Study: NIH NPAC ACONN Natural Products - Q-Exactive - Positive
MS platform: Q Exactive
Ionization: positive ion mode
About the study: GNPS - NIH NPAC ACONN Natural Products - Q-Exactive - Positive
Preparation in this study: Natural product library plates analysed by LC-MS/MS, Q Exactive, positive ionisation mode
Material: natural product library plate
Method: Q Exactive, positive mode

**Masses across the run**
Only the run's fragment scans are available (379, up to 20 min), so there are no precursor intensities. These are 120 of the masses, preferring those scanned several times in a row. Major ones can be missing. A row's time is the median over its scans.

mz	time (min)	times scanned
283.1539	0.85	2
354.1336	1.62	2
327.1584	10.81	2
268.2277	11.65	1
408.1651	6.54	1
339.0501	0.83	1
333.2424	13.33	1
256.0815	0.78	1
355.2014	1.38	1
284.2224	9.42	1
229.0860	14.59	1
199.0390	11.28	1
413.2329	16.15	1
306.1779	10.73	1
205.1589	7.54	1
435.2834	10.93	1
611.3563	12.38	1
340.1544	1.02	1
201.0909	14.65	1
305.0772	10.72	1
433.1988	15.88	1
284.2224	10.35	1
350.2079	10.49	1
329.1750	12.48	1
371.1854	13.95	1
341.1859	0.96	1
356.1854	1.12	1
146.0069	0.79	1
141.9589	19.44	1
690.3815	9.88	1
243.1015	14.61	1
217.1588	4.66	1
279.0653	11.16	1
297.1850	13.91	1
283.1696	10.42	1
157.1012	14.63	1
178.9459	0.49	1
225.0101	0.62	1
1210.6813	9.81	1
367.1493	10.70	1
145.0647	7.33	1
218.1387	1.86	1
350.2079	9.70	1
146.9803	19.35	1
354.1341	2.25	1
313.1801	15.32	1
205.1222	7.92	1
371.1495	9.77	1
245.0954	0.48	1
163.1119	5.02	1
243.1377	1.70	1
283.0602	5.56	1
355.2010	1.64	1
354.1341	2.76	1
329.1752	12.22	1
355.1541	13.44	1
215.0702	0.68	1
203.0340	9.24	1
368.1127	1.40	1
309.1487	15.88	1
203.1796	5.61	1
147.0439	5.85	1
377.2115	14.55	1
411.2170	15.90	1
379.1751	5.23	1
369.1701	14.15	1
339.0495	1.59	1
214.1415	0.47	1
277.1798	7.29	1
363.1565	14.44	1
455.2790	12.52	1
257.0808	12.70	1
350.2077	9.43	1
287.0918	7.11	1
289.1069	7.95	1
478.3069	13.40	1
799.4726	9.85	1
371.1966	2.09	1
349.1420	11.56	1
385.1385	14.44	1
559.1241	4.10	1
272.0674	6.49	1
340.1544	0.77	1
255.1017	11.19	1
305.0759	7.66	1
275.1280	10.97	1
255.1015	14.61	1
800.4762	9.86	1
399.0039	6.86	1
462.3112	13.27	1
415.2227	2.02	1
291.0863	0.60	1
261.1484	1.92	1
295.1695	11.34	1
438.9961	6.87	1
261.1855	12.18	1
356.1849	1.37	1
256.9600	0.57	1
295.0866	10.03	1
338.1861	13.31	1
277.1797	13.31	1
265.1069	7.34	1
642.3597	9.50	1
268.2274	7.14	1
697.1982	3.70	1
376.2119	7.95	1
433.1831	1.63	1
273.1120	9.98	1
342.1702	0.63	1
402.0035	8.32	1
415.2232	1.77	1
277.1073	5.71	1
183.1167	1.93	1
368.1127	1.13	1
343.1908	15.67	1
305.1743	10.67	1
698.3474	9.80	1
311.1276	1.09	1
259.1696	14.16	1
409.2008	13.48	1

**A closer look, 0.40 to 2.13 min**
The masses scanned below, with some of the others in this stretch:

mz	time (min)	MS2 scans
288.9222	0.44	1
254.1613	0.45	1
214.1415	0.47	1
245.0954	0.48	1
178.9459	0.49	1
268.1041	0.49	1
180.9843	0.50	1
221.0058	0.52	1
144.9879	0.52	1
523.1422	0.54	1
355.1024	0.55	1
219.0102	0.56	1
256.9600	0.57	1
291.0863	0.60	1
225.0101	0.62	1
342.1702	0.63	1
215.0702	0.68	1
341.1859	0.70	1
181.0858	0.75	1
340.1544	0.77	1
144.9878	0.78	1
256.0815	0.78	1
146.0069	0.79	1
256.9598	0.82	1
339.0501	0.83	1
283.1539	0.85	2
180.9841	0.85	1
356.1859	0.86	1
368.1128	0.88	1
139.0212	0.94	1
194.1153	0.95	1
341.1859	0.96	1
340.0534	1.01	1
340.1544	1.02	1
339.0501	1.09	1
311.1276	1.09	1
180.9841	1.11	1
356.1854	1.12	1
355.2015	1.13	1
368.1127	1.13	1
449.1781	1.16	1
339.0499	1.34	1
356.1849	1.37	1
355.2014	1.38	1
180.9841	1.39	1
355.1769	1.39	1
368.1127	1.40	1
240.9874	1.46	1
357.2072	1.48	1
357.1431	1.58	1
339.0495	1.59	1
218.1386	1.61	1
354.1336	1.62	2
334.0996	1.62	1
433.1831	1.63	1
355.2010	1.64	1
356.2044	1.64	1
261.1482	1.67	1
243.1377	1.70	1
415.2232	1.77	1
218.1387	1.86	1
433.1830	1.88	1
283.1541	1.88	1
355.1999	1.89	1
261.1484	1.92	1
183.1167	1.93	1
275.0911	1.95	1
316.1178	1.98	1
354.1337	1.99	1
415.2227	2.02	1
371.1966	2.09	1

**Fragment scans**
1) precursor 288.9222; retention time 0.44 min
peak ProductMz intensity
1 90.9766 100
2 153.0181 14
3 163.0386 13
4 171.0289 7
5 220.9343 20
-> Likely inorganic or metal-containing ion.

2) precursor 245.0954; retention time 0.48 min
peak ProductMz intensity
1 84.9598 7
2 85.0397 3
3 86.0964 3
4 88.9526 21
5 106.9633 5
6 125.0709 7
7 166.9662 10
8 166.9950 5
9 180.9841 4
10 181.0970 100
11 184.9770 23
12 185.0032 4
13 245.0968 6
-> Ion C10H17N2O3S+, likely [M+H]+ of C10H16N2O3S; structure open.
Annotated peaks:
- 245.0968: C10H17N2O3S+ (precursor)
- 181.0970: C9H13N2O2+ loss of CH4OS
- 125.0709: C6H9N2O+
Structure candidates for C10H16N2O3S [M+H]+, most likely first:
- Cyclo(L-Pro-OMet), C[S+]([O-])CCC1NC(=O)C2CCCN2C1=O (0.21)
- CS(=O)CCN1CC(=O)N2CCCC2C1=O (0.04)
- none of these (0.75)

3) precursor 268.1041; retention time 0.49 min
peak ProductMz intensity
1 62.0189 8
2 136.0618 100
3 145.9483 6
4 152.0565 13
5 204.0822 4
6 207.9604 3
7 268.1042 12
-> Ion C10H14N5O4+, likely [M+H]+ of C10H13N5O4; structure open.
Annotated peaks:
- 268.1042: C10H14N5O4+ (precursor)
- 152.0565: C5H6N5O+
- 136.0618: C5H6N5+
Structure candidates for C10H13N5O4 [M+H]+, most likely first:
- Adenosine, Nc1ncnc2c1ncn2C1OC(CO)C(O)C1O (0.14)
- 2-(6-aminopurin-9-yl)-5-(hydroxymethyl)oxolane-2,3-diol, Nc1ncnc2c1ncn2C1(O)OC(CO)CC1O (0.04)
- none of these (0.82)

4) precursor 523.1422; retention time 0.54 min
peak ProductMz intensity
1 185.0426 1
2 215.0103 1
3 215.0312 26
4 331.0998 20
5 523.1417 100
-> Likely COc1cc2ccc(=O)oc2cc1OC1OC(COC2OC(C)C(O)C(O)C2O)C(O)C(O)C1O or a close isomer (C22H28O13, [M+Na]+).
Annotated peaks:
- 523.1417: C22H28NaO13+ (precursor)
- 331.0998: C12H20NaO9+
- 215.0312: C10H8NaO4+
- 185.0426: C6H10NaO5+
Structure candidates for C22H28O13 [M+Na]+, most likely first:
- COc1cc2ccc(=O)oc2cc1OC1OC(COC2OC(C)C(O)C(O)C2O)C(O)C(O)C1O (0.46)
- COc1cc(OC2OC(COC3OC(C)C(O)C(O)C3O)C(O)C(O)C2O)c2oc(=O)ccc2c1 (0.12)
- COc1cc2ccc(=O)oc2cc1OC1OC(CO)C(O)C(O)C1OC1OC(C)C(O)C(O)C1O (0.10)
- none of these (0.32)

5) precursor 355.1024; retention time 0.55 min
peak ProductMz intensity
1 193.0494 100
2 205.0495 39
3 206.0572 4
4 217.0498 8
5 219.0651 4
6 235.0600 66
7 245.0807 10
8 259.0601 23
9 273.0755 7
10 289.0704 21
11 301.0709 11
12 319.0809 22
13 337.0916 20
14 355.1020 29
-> Tentatively Magnolioside, COc1cc2oc(=O)ccc2cc1OC1OC(CO)C(O)C(O)C1O or a related isomer (C16H18O9, [M+H]+).
Annotated peaks:
- 355.1020: C16H19O9+ (precursor)
- 337.0916: C16H17O8+ loss of H2O
- 319.0809: C16H15O7+ loss of 2 H2O
- 301.0709: C16H13O6+ loss of 3 H2O
- 289.0704: C15H13O6+
- 273.0755: C15H13O5+
- 259.0601: C14H11O5+
- 245.0807: C14H13O4+
- 235.0600: C12H11O5+
- 217.0498: C12H9O4+
- 205.0495: C11H9O4+
- 193.0494: C10H9O4+

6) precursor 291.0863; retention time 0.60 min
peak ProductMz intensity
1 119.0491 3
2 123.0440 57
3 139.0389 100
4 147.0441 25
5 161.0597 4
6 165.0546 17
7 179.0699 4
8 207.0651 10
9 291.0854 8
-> [M+H]+ of epicatechin (C15H14O6); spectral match. Oc1cc(O)c2c(c1)OC(c1ccc(O)c(O)c1)C(O)C2 The isomer 3`,4,4`,5,7-Pentahydroxyflavan (Oc1cc(O)c2c(c1)OC(c1ccc(O)c(O)c1)CC2O) fits about as well.
Annotated peaks:
- 291.0854: C15H15O6+ (precursor)
- 207.0651: C11H11O4+ loss of C4H4O2
- 179.0699: C10H11O3+
- 165.0546: C9H9O3+
- 161.0597: C10H9O2+
- 147.0441: C9H7O2+
- 139.0389: C7H7O3+
- 123.0440: C7H7O2+
- 119.0491: C8H7O+

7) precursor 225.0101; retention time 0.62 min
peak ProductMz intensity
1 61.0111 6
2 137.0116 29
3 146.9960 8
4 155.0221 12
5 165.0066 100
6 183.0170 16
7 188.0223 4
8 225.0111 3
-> Best ion formula, uncertain: C7H10KN2O2S+.
Annotated peaks:
- 225.0111: C7H10KN2O2S+ (precursor)
- 165.0066: C5H6KN2O2+ loss of C2H4S
- 155.0221: C4H8KN2O2+ loss of C3H2S
- 146.9960: C5H4KN2O+ loss of C2H6OS
- 137.0116: C4H6KN2O+ loss of C3H4OS
- 61.0111: C2H5S+

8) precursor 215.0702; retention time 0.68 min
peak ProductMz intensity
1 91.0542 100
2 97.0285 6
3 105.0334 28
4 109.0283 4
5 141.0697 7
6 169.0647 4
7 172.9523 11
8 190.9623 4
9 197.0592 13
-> Composition C13H11O3+; not identified further.
Annotated peaks:
- 197.0592: C13H9O2+ loss of H2O
- 141.0697: C11H9+ loss of C2H2O3
- 105.0334: C7H5O+
- 97.0285: C5H5O2+
- 91.0542: C7H7+

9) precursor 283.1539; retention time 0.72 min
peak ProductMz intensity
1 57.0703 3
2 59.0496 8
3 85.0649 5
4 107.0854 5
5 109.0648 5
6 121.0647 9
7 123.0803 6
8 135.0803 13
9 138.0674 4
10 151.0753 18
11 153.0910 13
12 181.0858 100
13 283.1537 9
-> Composition C15H23O5+; not identified further.
Annotated peaks:
- 283.1537: C15H23O5+ (precursor)
- 181.0858: C10H13O3+
- 153.0910: C9H13O2+
- 151.0753: C9H11O2+
- 135.0803: C9H11O+
- 123.0803: C8H11O+
- 121.0647: C8H9O+
- 109.0648: C7H9O+
- 107.0854: C8H11+
- 85.0649: C5H9O+
- 59.0496: C3H7O+

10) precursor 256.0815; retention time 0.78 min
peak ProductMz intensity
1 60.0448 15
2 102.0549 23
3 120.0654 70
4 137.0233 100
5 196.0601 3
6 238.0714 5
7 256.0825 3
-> Putatively methyl 2-[(2,3-dihydroxybenzoyl)amino]-3-hydroxypropanoate (C11H13NO6, [M+H]+): COC(=O)C(CO)N=C(O)c1cccc(O)c1O No standard was run, so an isomer is possible.
Annotated peaks:
- 256.0825: C11H14NO6+ (precursor)
- 238.0714: C11H12NO5+ loss of H2O
- 137.0233: C7H5O3+
- 120.0654: C4H10NO3+
- 102.0549: C4H8NO2+
- 60.0448: C2H6NO+

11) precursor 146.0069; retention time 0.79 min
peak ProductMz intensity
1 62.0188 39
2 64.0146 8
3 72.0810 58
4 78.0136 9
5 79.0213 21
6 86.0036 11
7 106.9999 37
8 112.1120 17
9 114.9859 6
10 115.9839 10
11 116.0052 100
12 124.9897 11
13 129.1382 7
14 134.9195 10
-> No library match. No confident formula.

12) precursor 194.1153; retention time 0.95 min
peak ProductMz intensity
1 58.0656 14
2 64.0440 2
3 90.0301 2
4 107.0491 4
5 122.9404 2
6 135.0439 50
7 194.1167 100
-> Ion C11H16NO2+, likely [M+H]+ of C11H15NO2; structure open.
Annotated peaks:
- 194.1167: C11H16NO2+ (precursor)
- 135.0439: C8H7O2+ loss of C3H9N
- 107.0491: C7H7O+ loss of C4H9NO
- 58.0656: C3H8N+
Structure candidates for C11H15NO2 [M+H]+, most likely first:
- Butyl 4-aminobenzoate, CCCCOC(=O)c1ccc(N)cc1 (0.28)
- pentyl pyridine-4-carboxylate, CCCCCOC(=O)c1ccncc1 (0.05)
- none of these (0.67)

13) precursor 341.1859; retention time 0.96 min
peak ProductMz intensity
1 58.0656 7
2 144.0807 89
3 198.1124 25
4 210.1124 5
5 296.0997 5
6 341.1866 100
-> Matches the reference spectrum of Yohimbic Acid. Formula C20H24N2O3, ion [M+H]+, structure c1ccc2c3c([nH]c2c1)C1CC2C(CCC(O)C2C(=O)O)CN1CC3.
Annotated peaks:
- 341.1866: C20H25N2O3+ (precursor)
- 210.1124: C11H16NO3+
- 198.1124: C10H16NO3+
- 144.0807: C10H10N+

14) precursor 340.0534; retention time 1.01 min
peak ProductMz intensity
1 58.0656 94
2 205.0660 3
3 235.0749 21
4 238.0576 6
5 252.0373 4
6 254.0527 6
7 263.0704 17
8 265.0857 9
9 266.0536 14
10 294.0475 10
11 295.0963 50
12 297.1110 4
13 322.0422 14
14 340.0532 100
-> Composition C18H11O7+; not identified further. What was isolated is the M+1 isotope of that ion.

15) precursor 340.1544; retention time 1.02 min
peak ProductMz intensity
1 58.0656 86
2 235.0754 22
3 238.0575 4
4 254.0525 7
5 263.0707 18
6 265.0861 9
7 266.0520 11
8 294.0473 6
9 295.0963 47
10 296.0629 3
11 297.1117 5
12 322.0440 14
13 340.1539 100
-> Ion C20H22NO4+, likely [M]+ of C20H22NO4; structure open.
Annotated peaks:
- 340.1539: C20H22NO4+ (precursor)
- 297.1117: C18H17O4+ loss of C2H5N
- 295.0963: C18H15O4+ loss of C2H7N
- 265.0861: C17H13O3+ loss of C3H9NO
- 263.0707: C17H11O3+
- 235.0754: C16H11O2+
- 58.0656: C3H8N+
Structure candidates for C20H22NO4 [M]+, most likely first:
- N-methylbulbocapnine, COc1ccc2c(c1O)-c1c3c(cc4c1C(C2)[N+](C)(C)CC4)OCO3 (0.09)
- COc1cc2c(cc1O)C1Cc3cc4c(cc3C2C[N+]1(C)C)OCO4 (in silico) (0.04)
- COc1cc2c(cc1O)C1C[N+](C)(C)C2Cc2cc3c(cc21)OCO3 (in silico) (0.03)
- none of these (0.84)

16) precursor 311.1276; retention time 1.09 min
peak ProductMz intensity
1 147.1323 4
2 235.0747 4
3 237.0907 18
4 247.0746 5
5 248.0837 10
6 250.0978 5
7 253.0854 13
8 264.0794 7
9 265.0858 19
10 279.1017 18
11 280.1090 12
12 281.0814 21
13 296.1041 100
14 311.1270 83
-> Composition C19H19O4+; not identified further.
Annotated peaks:
- 311.1270: C19H19O4+ (precursor)
- 296.1041: C18H16O4+•
- 281.0814: C17H13O4+ loss of C2H6
- 280.1090: C18H16O3+•
- 279.1017: C18H15O3+ loss of CH4O
- 265.0858: C17H13O3+ loss of C2H6O
- 253.0854: C16H13O3+ loss of C3H6O
- 247.0746: C17H11O2+
- 237.0907: C16H13O2+ loss of C3H6O2
- 235.0747: C16H11O2+ loss of C3H8O2

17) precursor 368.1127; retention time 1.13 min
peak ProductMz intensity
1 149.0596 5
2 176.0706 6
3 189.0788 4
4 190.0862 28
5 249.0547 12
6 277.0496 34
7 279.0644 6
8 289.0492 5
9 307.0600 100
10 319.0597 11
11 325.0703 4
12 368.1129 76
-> C20H17NO6, seen as [M+H]+. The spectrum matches Bicuculline, CN1CCc2cc3c(cc2C1C1OC(=O)c2c1ccc1c2OCO1)OCO3 (MSI level 2).
Annotated peaks:
- 368.1129: C20H18NO6+ (precursor)
- 325.0703: C18H13O6+ loss of C2H5N
- 319.0597: C19H11O5+
- 307.0600: C18H11O5+ loss of C2H7NO
- 279.0644: C17H11O4+ loss of C3H7NO2
- 277.0496: C17H9O4+ loss of C3H9NO2
- 249.0547: C16H9O3+
- 190.0862: C11H12NO2+ (piece *C1c2cc3c(cc2CCN1C)OCO3)
- 176.0706: C10H10NO2+
- 149.0596: C9H9O2+

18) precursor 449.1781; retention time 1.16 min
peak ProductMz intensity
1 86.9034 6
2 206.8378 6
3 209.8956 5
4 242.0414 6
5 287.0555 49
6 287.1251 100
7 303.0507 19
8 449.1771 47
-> Best ion formula, uncertain: C21H30NaO9+.
Annotated peaks:
- 449.1771: C21H30NaO9+ (precursor)
- 287.1251: C15H20NaO4+

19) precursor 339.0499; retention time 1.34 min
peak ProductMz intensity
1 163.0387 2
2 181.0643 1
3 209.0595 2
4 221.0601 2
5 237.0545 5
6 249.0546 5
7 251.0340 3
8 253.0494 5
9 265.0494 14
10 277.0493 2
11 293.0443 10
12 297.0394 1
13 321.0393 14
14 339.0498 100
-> Ion C18H11O7+, likely [M+H]+ of C18H10O7; structure open.
Annotated peaks:
- 339.0498: C18H11O7+ (precursor)
- 297.0394: C16H9O6+ loss of C2H2O
- 293.0443: C17H9O5+ loss of CH2O2
- 277.0493: C17H9O4+ loss of CH2O3
- 265.0494: C16H9O4+ loss of C2H2O3
- 253.0494: C15H9O4+ loss of C3H2O3
- 249.0546: C16H9O3+ loss of C2H2O4
- 237.0545: C15H9O3+
- 221.0601: C15H9O2+
- 209.0595: C14H9O2+

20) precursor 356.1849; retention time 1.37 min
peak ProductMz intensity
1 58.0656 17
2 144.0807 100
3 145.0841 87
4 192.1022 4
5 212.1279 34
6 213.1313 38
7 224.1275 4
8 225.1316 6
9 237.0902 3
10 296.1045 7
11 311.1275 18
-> Best ion formula, uncertain: C21H26NO4+.
Annotated peaks:
- 311.1275: C19H19O4+ loss of C2H7N
- 212.1279: C11H18NO3+
- 144.0807: C10H10N+
- 58.0656: C3H8N+

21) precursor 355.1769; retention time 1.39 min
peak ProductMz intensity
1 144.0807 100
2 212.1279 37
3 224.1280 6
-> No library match. Formula candidates: C19H23N4O3+, score 0.89. The first would be C19H22N4O3 as [M+H]+. If C19H23N4O3+: assigned product ions: 224.1280 C12H18NO3+, 212.1279 C11H18NO3+, 144.0807 C10H10N+.

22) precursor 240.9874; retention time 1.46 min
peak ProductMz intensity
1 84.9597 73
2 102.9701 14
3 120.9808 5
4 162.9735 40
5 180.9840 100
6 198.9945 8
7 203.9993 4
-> Likely inorganic or metal-containing ion. A better scan would help confirm this.

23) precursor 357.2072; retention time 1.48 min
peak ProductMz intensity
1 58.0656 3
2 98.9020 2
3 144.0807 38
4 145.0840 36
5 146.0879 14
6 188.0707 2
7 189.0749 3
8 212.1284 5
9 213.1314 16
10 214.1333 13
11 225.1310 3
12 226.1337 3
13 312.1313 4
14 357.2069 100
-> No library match. No confident formula. Low-mass fragments fit 144.0807 C10H10N+, 58.0656 C3H8N+.

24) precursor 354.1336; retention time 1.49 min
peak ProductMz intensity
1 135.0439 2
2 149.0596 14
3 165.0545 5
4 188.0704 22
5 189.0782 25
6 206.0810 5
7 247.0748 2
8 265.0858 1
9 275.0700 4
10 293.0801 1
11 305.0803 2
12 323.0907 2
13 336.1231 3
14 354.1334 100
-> C20H19NO5, seen as [M+H]+. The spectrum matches Protopine, CN1CCc2cc3c(cc2C(=O)Cc2ccc4c(c2C1)OCO4)OCO3 (MSI level 2). Alternative with the same formula: 3-methyl-8,10,20,22-tetraoxa-3-azapentacyclo[15.7.0.0,.0,.0,]tetracosa-1(17),5,7(11),12,18,23-hexaen-14-one (CN1Cc2cc3c(cc2CCC(=O)c2cc4c(cc2C1)OCO4)OCO3).
Annotated peaks:
- 354.1334: C20H20NO5+ (precursor)
- 336.1231: C20H18NO4+ loss of H2O
- 323.0907: C19H15O5+ loss of CH5N
- 305.0803: C19H13O4+
- 293.0801: C18H13O4+ loss of C2H7NO
- 275.0700: C18H11O3+
- 265.0858: C17H13O3+ loss of C3H7NO2
- 247.0748: C17H11O2+
- 206.0810: C11H12NO3+
- 189.0782: C11H11NO2+•
- 188.0704: C11H10NO2+
- 165.0545: C9H9O3+
- 149.0596: C9H9O2+
- 135.0439: C8H7O2+

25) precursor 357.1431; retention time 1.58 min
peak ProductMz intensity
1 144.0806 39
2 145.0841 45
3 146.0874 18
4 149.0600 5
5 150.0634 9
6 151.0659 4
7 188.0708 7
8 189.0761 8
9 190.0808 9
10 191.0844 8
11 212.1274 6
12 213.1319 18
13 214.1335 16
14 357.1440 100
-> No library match. No confident formula. Low-mass fragments fit 144.0806 C10H10N+.

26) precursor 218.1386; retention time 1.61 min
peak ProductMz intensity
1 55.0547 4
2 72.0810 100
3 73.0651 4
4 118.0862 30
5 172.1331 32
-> Composition C10H20NO4+; not identified further.
Annotated peaks:
- 172.1331: C9H18NO2+ loss of CH2O2
- 118.0862: C5H12NO2+
- 73.0651: C4H9O+
- 72.0810: C4H10N+

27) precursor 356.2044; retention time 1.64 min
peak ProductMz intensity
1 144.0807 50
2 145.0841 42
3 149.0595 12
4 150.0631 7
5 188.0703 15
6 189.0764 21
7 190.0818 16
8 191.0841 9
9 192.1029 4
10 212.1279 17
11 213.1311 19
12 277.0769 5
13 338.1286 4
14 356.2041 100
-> Best ion formula, uncertain: C21H27N2O3+. What was isolated is the M+1 isotope of that ion.

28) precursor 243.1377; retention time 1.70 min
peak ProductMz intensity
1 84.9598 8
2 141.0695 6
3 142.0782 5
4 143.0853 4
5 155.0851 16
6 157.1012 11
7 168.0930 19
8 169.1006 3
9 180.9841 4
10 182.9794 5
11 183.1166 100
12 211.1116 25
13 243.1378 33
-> Composition C16H19O2+; not identified further.
Annotated peaks:
- 243.1378: C16H19O2+ (precursor)
- 211.1116: C15H15O+ loss of CH4O
- 183.1166: C14H15+ loss of C2H4O2
- 168.0930: C13H12+•
- 157.1012: C12H13+ loss of C4H6O2
- 155.0851: C12H11+ loss of C4H8O2
- 143.0853: C11H11+
- 141.0695: C11H9+

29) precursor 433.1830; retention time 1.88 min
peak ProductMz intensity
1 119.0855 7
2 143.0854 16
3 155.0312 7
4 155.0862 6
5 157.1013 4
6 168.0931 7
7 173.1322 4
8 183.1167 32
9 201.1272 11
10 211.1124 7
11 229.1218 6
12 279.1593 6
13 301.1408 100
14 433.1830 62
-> Ion C21H30NaO8+, likely [M+Na]+ of C21H30O8; structure open.
Annotated peaks:
- 433.1830: C21H30NaO8+ (precursor)
- 301.1408: C16H22NaO4+
- 279.1593: C16H23O4+
- 229.1218: C15H17O2+
- 211.1124: C15H15O+
- 201.1272: C14H17O+
- 183.1167: C14H15+
- 173.1322: C13H17+
- 157.1013: C12H13+
- 155.0862: C12H11+
- 155.0312: C5H8NaO4+
- 143.0854: C11H11+
- 119.0855: C9H11+

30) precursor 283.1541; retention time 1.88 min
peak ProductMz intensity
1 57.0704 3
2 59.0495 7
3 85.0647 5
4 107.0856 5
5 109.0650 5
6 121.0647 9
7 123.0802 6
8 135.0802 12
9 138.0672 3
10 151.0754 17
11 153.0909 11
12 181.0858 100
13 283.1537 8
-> Composition C15H23O5+; not identified further.
Annotated peaks:
- 283.1537: C15H23O5+ (precursor)
- 181.0858: C10H13O3+
- 153.0909: C9H13O2+
- 151.0754: C9H11O2+
- 135.0802: C9H11O+
- 123.0802: C8H11O+
- 121.0647: C8H9O+
- 109.0650: C7H9O+
- 107.0856: C8H11+
- 85.0647: C5H9O+
- 59.0495: C3H7O+

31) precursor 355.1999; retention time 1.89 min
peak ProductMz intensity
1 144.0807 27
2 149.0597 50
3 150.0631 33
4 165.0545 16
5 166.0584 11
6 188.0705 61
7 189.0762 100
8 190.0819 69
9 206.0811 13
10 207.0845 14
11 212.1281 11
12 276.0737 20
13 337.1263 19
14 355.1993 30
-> Best ion formula, uncertain: C21H27N2O3+.

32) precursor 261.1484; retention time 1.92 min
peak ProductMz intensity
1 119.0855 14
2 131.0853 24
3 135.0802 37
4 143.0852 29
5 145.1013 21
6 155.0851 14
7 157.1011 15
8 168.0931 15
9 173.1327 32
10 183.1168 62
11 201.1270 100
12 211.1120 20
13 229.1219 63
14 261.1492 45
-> Composition C16H21O3+; not identified further.
Annotated peaks:
- 261.1492: C16H21O3+ (precursor)
- 229.1219: C15H17O2+ loss of CH4O
- 211.1120: C15H15O+
- 201.1270: C14H17O+ loss of C2H4O2
- 183.1168: C14H15+ loss of C2H6O3
- 173.1327: C13H17+ loss of C3H4O3
- 168.0931: C13H12+•
- 157.1011: C12H13+
- 155.0851: C12H11+
- 145.1013: C11H13+
- 143.0852: C11H11+
- 135.0802: C9H11O+
- 131.0853: C10H11+
- 119.0855: C9H11+

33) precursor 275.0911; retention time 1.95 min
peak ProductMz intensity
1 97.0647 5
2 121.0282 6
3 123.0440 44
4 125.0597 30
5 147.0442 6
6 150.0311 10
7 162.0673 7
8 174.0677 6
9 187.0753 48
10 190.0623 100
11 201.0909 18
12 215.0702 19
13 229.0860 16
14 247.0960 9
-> C15H16O6, seen as [M+H-H2O]+. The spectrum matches 5-hydroxy-7-(hydroxymethyl)-2-methyl-2-(5-oxooxolan-2-yl)-3H-chromen-4-one, CC1(C2CCC(=O)O2)CC(=O)c2c(O)cc(CO)cc2O1 (MSI level 2).
Annotated peaks:
- 247.0960: C14H15O4+ loss of CO
- 229.0860: C14H13O3+ loss of CH2O2
- 215.0702: C13H11O3+ loss of C2H4O2
- 201.0909: C13H13O2+ loss of C2H2O3
- 190.0623: C11H10O3+•
- 187.0753: C12H11O2+ loss of C3H4O3
- 150.0311: C8H6O3+•
- 125.0597: C7H9O2+
- 123.0440: C7H7O2+
- 121.0282: C7H5O2+

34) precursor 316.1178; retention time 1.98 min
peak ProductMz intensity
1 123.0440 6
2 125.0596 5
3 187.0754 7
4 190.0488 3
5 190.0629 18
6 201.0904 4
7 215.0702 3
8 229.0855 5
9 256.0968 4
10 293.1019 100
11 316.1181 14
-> Composition C17H18NO5+; not identified further. Another ion of the same compound would help confirm this. Much of the strong signal is not assigned to this ion.

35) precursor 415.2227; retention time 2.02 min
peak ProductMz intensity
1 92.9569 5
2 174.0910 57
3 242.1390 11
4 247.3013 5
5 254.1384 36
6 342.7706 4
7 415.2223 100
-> Likely Methyle reserpate, COC(=O)C1C2CC3c4[nH]c5cc(OC)ccc5c4CCN3CC2CC(O)C1OC (C23H30N2O5, [M+H]+). Class: Corynanthean-type alkaloids.
Annotated peaks:
- 415.2223: C23H31N2O5+ (precursor)
- 254.1384: C13H20NO4+
- 242.1390: C12H20NO4+
- 174.0910: C11H12NO+
Structure candidates for C23H30N2O5 [M+H]+, most likely first:
- Methyle reserpate, COC(=O)C1C2CC3c4[nH]c5cc(OC)ccc5c4CCN3CC2CC(O)C1OC (0.77)
- none of these (0.23)

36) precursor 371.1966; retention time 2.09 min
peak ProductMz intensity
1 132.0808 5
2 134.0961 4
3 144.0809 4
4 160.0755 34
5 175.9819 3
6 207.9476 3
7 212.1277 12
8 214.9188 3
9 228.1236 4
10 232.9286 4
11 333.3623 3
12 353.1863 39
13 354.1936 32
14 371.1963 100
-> Ion C21H27N2O4+, likely [M+H]+ of C21H26N2O4; structure open.
Annotated peaks:
- 371.1963: C21H27N2O4+ (precursor)
- 354.1936: C21H26N2O3+•
- 353.1863: C21H25N2O3+ loss of H2O
- 228.1236: C11H18NO4+
- 212.1277: C11H18NO3+
- 160.0755: C10H10NO+
- 144.0809: C10H10N+
- 134.0961: C9H12N+
- 132.0808: C9H10N+
Structure candidates for C21H26N2O4 [M+H]+, most likely first:
- COC(=O)C1C(O)CCC2CN3CCC4(O)C(=Nc5ccccc54)C3CC21 (0.20)
- COC(=O)C1C(O)CCC2CN3CCc4c(n(O)c5ccccc45)C3CC21 (0.09)
- Yohimbine beta-N-oxide, COC(=O)C1C(O)CCC2C[N+]3([O-])CCc4c([nH]c5ccccc45)C3CC21 (0.04)
- none of these (0.67)

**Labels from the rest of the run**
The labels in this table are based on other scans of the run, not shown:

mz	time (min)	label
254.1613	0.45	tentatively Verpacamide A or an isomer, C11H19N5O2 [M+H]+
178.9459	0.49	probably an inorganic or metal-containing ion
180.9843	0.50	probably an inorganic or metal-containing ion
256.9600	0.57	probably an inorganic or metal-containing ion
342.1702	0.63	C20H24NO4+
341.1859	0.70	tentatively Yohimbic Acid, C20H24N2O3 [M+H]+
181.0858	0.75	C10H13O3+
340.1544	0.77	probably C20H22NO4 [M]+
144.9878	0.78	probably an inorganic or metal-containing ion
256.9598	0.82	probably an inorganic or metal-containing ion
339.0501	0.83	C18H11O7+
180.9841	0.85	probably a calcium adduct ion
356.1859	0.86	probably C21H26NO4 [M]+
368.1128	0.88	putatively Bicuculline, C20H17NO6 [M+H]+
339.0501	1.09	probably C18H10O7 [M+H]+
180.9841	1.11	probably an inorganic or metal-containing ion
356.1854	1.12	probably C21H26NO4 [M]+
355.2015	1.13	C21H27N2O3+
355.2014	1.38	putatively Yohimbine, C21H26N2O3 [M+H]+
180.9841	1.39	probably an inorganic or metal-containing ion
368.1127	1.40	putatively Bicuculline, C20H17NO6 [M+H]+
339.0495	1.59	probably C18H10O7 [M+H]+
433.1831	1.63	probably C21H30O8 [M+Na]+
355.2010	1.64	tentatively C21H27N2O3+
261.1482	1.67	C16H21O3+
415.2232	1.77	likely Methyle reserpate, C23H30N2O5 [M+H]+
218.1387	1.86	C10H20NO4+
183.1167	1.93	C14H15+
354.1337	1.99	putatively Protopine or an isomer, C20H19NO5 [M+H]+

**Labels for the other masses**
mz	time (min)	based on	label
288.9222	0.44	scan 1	probably an inorganic or metal-containing ion
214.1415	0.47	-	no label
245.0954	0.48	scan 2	probably C10H16N2O3S [M+H]+
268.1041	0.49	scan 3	probably C10H13N5O4 [M+H]+
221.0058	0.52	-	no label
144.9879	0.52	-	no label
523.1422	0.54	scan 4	likely COc1cc2ccc(=O)oc2cc1OC1OC(COC2OC(C)C(O)C(O)C2O)C(O)C(O)C1O or an isomer, C22H28O13 [M+Na]+
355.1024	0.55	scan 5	tentatively Magnolioside or an isomer, C16H18O9 [M+H]+
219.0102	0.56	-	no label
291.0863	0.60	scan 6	putatively epicatechin or an isomer, C15H14O6 [M+H]+
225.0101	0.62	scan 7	tentatively C7H10KN2O2S+
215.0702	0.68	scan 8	C13H11O3+
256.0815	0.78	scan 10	putatively methyl 2-[(2,3-dihydroxybenzoyl)amino]-3-hydroxypropanoate, C11H13NO6 [M+H]+
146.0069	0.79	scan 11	no label
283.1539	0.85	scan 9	C15H23O5+
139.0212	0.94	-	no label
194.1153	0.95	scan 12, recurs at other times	probably C11H15NO2 [M+H]+ (perhaps background, or a peak's tail)
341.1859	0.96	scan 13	putatively Yohimbic Acid, C20H24N2O3 [M+H]+
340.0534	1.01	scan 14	perhaps an isotope peak of C18H11O7+
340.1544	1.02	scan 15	probably C20H22NO4 [M]+
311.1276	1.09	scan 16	C19H19O4+
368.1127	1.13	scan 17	putatively Bicuculline, C20H17NO6 [M+H]+
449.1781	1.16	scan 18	tentatively C21H30NaO9+
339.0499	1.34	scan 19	probably C18H10O7 [M+H]+
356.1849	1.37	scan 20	tentatively C21H26NO4+
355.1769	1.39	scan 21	no label
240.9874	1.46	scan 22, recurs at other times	probably an inorganic or metal-containing ion (perhaps background, or a peak's tail)
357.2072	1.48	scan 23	no label
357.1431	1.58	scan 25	no label
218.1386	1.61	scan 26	C10H20NO4+
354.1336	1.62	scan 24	putatively Protopine or an isomer, C20H19NO5 [M+H]+
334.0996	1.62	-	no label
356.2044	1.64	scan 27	perhaps an isotope peak of C21H27N2O3+
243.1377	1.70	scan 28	C16H19O2+
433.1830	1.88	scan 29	probably C21H30O8 [M+Na]+
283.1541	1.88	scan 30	C15H23O5+
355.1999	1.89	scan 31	tentatively C21H27N2O3+
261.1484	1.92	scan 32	C16H21O3+
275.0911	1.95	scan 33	putatively 5-hydroxy-7-(hydroxymethyl)-2-methyl-2-(5-oxooxolan-2-yl)-3H-chromen-4-one, C15H16O6 [M+H-H2O]+
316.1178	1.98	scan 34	probably C17H18NO5+ (the spectrum may be mixed)
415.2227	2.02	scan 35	likely Methyle reserpate, C23H30N2O5 [M+H]+
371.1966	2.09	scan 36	probably C21H26N2O4 [M+H]+